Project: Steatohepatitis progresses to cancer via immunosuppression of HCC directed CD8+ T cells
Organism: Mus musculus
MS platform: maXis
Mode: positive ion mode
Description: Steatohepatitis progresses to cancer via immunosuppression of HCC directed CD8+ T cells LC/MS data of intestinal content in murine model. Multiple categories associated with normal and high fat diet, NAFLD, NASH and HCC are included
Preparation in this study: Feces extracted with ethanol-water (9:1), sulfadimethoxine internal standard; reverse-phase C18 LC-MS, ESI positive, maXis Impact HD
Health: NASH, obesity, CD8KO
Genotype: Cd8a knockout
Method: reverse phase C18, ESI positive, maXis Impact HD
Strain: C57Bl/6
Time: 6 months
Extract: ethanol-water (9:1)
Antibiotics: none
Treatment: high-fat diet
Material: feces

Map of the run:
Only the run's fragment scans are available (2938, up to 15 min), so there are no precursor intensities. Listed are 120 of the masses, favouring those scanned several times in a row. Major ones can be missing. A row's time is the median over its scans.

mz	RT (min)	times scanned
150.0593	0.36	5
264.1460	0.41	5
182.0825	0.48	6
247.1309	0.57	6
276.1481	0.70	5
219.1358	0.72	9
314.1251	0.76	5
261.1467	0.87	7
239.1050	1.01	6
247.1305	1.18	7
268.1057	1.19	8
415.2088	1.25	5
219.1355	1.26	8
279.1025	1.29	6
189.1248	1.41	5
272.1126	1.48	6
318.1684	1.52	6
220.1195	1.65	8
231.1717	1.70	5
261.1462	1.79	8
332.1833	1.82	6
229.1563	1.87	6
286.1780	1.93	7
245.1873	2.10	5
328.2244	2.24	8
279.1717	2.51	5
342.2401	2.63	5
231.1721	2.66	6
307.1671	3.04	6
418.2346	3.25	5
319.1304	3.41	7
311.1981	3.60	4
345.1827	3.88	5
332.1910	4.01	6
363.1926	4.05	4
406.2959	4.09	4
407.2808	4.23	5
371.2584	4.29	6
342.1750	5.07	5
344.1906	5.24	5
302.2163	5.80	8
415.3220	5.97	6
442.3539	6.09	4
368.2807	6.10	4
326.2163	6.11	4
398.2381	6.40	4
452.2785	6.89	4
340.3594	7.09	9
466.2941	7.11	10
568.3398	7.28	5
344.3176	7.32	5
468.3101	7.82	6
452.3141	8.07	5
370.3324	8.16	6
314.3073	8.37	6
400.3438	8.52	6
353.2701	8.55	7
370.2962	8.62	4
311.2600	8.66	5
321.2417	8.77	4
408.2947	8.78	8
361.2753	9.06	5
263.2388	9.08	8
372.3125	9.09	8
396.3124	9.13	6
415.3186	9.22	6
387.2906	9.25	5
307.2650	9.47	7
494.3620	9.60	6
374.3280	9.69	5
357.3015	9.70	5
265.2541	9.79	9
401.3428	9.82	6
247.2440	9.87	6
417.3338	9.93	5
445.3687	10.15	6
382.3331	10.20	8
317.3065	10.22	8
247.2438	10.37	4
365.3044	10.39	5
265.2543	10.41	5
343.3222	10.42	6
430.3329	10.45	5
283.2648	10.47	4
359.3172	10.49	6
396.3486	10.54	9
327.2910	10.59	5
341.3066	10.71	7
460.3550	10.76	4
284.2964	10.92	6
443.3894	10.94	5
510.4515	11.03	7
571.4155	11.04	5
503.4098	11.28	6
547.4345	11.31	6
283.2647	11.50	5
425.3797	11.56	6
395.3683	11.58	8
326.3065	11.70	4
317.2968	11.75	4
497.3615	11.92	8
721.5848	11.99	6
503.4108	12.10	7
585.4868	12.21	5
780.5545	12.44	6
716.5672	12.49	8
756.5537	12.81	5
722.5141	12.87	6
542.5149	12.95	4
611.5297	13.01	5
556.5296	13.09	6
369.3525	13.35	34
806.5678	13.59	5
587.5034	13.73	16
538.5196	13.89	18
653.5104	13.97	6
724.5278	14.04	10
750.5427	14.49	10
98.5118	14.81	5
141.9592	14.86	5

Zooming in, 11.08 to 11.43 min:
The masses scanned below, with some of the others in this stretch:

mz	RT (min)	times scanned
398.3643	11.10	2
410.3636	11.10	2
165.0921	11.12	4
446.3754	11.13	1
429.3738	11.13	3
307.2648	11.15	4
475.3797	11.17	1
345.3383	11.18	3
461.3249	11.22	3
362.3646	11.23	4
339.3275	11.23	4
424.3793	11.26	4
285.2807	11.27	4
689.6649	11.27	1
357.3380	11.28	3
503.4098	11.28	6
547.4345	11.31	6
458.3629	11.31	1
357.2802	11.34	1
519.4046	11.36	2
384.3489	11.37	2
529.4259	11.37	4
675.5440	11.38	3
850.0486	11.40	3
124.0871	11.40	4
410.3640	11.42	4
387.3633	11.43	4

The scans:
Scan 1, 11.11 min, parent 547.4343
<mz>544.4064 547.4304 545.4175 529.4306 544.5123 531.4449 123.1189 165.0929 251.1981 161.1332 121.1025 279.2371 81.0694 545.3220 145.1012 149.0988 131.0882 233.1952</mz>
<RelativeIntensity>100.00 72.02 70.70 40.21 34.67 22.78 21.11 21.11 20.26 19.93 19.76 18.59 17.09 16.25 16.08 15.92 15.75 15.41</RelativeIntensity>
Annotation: Small ions: 161.1332 C12H17+, 145.1012 C11H13+, 121.1025 C9H13+.

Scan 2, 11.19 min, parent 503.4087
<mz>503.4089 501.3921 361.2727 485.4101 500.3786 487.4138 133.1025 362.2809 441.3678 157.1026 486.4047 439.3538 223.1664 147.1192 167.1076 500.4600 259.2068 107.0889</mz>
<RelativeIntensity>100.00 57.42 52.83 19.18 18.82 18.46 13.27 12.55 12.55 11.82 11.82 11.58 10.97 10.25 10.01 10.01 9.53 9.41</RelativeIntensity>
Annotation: Best ion formula, uncertain: C32H55O4+. A better scan would help confirm this.

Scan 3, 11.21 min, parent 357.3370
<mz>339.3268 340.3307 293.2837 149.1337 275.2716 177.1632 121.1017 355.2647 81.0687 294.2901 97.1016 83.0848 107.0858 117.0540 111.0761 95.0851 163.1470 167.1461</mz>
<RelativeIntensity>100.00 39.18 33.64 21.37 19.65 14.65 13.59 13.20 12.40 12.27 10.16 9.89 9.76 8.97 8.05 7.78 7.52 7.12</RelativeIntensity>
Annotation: Ion C22H45O3+, likely [M+H]+ of C22H44O3; structure open.
Peak assignments:
83.0848 C6H11+
95.0851 C7H11+
97.1016 C7H13+
107.0858 C8H11+
117.0540 C5H9O3+
121.1017 C9H13+
149.1337 C11H17+
177.1632 C13H21+
293.2837 C20H37O+
339.3268 C22H43O2+
Chance of each structure for C22H44O3 [M+H]+:
21% ethyl 3-hydroxy-10,17-dimethyloctadecanoate, CCOC(=O)CC(O)CCCCCCC(C)CCCCCCC(C)C
6% ethyl 12-hydroxyicosanoate, CCCCCCCCC(O)CCCCCCCCCCC(=O)OCC
6% ethyl 3-hydroxyicosanoate, CCCCCCCCCCCCCCCCCC(O)CC(=O)OCC
3% 9-hydroxydocosanoic acid, CCCCCCCCCCCCCC(O)CCCCCCCC(=O)O
3% CCOC(=O)CCCCCCCCCCCCCCCCCCCO (in silico)
61% other

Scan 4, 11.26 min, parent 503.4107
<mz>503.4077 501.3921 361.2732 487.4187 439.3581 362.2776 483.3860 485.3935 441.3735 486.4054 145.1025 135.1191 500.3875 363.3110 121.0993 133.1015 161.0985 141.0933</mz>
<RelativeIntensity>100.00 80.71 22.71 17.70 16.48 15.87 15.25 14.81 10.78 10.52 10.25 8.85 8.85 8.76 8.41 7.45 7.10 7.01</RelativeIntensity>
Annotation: Best ion formula, uncertain: C32H55O4+.

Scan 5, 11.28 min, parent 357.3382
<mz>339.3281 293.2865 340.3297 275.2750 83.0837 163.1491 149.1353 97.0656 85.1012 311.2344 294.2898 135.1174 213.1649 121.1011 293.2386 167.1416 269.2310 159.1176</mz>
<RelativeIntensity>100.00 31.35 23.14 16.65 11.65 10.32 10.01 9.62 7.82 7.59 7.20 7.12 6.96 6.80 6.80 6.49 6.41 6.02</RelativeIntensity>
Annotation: Ion C22H45O3+, likely [M+H]+ of C22H44O3; structure open. Likely class: Fatty Acyls.
Peak assignments:
85.1012 C6H13+
97.0656 C6H9O+
121.1011 C9H13+
135.1174 C10H15+
163.1491 C12H19+
275.2750 C20H35+
293.2865 C20H37O+
339.3281 C22H43O2+
Chance of each structure for C22H44O3 [M+H]+:
10% 9-hydroxydocosanoic acid, CCCCCCCCCCCCCC(O)CCCCCCCC(=O)O
90% other

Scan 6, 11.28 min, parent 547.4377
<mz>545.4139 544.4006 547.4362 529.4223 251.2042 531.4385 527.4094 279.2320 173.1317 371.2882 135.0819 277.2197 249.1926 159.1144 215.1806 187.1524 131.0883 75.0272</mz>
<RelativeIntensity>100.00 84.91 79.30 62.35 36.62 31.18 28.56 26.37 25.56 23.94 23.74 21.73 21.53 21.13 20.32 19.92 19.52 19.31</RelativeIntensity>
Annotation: The ion is C34H59O5+.

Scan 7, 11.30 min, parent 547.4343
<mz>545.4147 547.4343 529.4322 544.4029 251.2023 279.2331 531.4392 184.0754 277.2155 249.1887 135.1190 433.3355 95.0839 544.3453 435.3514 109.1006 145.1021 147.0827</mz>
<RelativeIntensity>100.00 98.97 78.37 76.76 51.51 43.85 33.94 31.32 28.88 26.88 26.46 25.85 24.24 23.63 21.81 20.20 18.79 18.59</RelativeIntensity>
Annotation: Small ions: 145.1021 C11H13+.

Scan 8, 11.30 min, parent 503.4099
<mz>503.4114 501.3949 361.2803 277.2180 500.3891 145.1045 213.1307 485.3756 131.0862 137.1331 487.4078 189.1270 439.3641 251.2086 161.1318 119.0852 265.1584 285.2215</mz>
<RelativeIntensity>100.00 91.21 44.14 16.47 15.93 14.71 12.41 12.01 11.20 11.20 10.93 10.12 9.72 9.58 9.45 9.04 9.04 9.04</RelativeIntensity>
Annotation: Best ion formula, uncertain: C32H55O4+.

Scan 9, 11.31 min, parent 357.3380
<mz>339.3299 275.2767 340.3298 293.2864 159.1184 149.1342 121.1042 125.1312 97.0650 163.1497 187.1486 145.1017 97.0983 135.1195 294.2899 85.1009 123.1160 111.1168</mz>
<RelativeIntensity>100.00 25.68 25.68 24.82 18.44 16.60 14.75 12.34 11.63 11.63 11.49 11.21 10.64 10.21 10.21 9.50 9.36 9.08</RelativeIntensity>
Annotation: The ion is C22H45O3+. A better scan would help confirm this.

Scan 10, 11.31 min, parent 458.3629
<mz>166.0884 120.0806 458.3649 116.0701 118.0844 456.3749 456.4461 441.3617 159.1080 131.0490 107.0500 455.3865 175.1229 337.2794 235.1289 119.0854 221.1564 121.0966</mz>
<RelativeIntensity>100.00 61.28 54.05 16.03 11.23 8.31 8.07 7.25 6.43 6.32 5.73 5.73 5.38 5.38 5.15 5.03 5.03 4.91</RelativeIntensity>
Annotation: The ion is C29H48NO3+.

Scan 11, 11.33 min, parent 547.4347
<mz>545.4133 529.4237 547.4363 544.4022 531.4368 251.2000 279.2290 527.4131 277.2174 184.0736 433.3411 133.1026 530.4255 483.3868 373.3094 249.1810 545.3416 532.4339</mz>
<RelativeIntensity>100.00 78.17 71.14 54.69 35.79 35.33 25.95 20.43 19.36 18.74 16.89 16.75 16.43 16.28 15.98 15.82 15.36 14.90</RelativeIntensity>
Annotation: Best ion formula, uncertain: C34H59O5+. A better scan would help confirm this.

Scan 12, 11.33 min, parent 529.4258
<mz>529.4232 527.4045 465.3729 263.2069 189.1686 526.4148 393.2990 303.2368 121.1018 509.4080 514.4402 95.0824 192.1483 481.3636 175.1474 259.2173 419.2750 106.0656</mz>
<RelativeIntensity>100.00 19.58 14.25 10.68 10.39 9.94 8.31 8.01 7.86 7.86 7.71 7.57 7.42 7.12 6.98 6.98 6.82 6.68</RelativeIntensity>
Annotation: Small ions: 121.1018 C9H13+, 106.0656 C7H8N+.

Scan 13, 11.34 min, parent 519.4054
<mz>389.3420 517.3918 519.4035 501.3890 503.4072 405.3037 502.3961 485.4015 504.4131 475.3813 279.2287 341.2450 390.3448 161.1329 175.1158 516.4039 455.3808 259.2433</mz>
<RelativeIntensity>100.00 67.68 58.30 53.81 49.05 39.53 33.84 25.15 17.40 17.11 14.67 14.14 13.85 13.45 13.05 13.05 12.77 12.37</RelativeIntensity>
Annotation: Best ion formula, uncertain: C32H55O5+.

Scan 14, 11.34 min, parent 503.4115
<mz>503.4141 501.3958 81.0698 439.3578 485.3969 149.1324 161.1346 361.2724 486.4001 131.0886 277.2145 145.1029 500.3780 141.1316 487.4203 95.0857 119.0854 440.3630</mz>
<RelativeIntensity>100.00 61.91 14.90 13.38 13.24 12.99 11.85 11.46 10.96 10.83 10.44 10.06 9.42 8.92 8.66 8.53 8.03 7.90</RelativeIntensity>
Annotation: The ion is C32H55O4+.

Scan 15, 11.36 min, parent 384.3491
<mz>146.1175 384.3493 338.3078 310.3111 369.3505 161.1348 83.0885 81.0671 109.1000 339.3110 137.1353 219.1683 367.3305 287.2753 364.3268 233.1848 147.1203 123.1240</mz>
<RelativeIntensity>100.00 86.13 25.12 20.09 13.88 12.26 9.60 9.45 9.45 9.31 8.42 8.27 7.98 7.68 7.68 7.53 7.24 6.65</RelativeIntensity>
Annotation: Ion C23H46NO3+, likely [M+H]+ of C23H45NO3; structure open.
Peak assignments:
146.1175 C7H16NO2+
287.2753 C21H35+
310.3111 C20H40NO+
338.3078 C21H40NO2+
384.3493 C23H46NO3+ (precursor)
Chance of each structure for C23H45NO3 [M+H]+:
14% 3-(hexadecanoylamino)-5-methylhexanoic acid, CCCCCCCCCCCCCCCC(=O)NC(CC(=O)O)CC(C)C
86% other

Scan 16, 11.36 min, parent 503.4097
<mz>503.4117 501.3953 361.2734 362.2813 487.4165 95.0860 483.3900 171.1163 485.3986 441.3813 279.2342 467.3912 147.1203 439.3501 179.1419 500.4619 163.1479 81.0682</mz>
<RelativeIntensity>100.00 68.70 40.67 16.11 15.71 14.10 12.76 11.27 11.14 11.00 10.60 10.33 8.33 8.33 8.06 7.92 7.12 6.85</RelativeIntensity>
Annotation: Best ion formula, uncertain: C32H55O4+.

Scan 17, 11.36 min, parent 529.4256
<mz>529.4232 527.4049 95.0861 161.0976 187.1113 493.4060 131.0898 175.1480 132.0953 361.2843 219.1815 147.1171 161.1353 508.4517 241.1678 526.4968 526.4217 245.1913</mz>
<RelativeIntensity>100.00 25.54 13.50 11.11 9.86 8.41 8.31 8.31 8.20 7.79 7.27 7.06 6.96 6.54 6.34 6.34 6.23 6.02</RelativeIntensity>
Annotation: Best ion formula, uncertain: C34H57O4+.

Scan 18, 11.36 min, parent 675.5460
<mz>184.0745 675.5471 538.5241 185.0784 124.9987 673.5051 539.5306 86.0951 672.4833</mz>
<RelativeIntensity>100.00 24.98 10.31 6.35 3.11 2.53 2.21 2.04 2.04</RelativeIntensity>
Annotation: Lipid: SM 32:1;O2 (C37H75N2O6P, [M+H]+).
Peak assignments:
184.0745 C5H15NO4P+
675.5471 C37H76N2O6P+ (precursor)

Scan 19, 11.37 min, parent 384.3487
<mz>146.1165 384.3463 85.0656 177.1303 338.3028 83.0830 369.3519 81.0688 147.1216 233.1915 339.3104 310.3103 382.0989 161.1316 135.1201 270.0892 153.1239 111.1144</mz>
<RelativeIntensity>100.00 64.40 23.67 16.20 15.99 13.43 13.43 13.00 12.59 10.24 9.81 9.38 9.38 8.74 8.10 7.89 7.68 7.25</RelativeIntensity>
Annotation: The ion is C23H46NO3+. A better scan would help confirm this.

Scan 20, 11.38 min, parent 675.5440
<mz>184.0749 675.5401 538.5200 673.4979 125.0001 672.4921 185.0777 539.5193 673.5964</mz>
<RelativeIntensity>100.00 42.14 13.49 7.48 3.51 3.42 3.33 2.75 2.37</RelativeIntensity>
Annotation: Level 3: SM 32:1;O2 | C37H75N2O6P | [M+H]+.
Peak assignments:
538.5200 C34H68NO3+
675.5401 C37H76N2O6P+ (precursor)

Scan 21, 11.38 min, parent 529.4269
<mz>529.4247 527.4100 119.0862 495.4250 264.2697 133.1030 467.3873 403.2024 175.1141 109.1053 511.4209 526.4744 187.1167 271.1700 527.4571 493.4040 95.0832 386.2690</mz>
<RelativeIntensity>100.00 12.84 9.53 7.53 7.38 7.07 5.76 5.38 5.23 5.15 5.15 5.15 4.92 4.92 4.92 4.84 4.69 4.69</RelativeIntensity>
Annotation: Best ion formula, uncertain: C34H57O4+.

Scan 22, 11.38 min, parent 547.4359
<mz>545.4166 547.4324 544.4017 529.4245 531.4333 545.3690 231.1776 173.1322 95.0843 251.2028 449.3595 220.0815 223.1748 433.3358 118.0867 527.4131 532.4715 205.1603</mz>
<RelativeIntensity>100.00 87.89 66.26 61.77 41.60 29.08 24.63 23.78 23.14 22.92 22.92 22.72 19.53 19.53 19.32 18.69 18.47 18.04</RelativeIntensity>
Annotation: Best ion formula, uncertain: C34H59O5+.

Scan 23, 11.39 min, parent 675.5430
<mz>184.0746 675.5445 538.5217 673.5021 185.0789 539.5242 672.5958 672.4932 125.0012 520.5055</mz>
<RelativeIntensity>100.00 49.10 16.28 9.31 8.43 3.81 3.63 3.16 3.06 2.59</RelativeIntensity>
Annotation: Fragments are those of a sphingomyelin. Mass fits SM 32:1;O2, C37H75N2O6P, as [M+H]+.
Peak assignments:
184.0746 C5H15NO4P+
538.5217 C34H68NO3+
675.5445 C37H76N2O6P+ (precursor)

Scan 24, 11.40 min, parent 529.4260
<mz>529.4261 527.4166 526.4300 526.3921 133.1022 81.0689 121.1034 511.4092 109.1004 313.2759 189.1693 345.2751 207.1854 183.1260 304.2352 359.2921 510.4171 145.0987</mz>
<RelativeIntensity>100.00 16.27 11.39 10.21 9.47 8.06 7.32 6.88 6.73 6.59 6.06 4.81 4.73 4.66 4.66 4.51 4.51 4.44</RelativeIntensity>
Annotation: Best ion formula, uncertain: C34H57O4+.

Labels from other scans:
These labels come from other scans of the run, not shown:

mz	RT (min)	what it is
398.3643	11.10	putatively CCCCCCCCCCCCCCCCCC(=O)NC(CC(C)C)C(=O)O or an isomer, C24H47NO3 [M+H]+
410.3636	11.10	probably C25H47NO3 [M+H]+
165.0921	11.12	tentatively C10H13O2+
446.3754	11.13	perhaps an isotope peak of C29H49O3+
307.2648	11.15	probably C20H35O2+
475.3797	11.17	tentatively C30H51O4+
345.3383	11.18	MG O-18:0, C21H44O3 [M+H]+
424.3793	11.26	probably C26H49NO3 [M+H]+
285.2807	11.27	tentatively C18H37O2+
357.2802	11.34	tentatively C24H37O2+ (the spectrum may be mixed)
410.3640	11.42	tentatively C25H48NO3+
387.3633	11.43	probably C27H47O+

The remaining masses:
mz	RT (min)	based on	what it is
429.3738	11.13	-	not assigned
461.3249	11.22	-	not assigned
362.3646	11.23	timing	probably [M+NH4]+ of the molecule that gives 345.3383 (MG O-18:0)
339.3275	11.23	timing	probably [M+H-H2O]+ of the molecule that gives 357.3380 (C22H44O3)
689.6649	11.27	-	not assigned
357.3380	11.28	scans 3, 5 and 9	probably C22H44O3 [M+H]+
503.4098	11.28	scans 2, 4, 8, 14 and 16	tentatively C32H55O4+
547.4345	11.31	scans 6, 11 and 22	probably C34H59O5+
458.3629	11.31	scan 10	probably C29H48NO3+
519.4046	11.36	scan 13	tentatively C32H55O5+
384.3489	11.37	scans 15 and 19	probably C23H45NO3 [M+H]+
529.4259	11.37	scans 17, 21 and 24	tentatively C34H57O4+
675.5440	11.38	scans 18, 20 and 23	SM 32:1;O2, C37H75N2O6P [M+H]+
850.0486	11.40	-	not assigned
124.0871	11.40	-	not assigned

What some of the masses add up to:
- At 11.18 min, 2 masses probably come from one molecule, MG O-18:0 (C21H44O3): 345.3383 [M+H]+ and 362.3646 [M+NH4]+.
- At 11.28 min, 2 masses probably come from one molecule, C22H44O3: 357.3380 [M+H]+ and 339.3275 [M+H-H2O]+.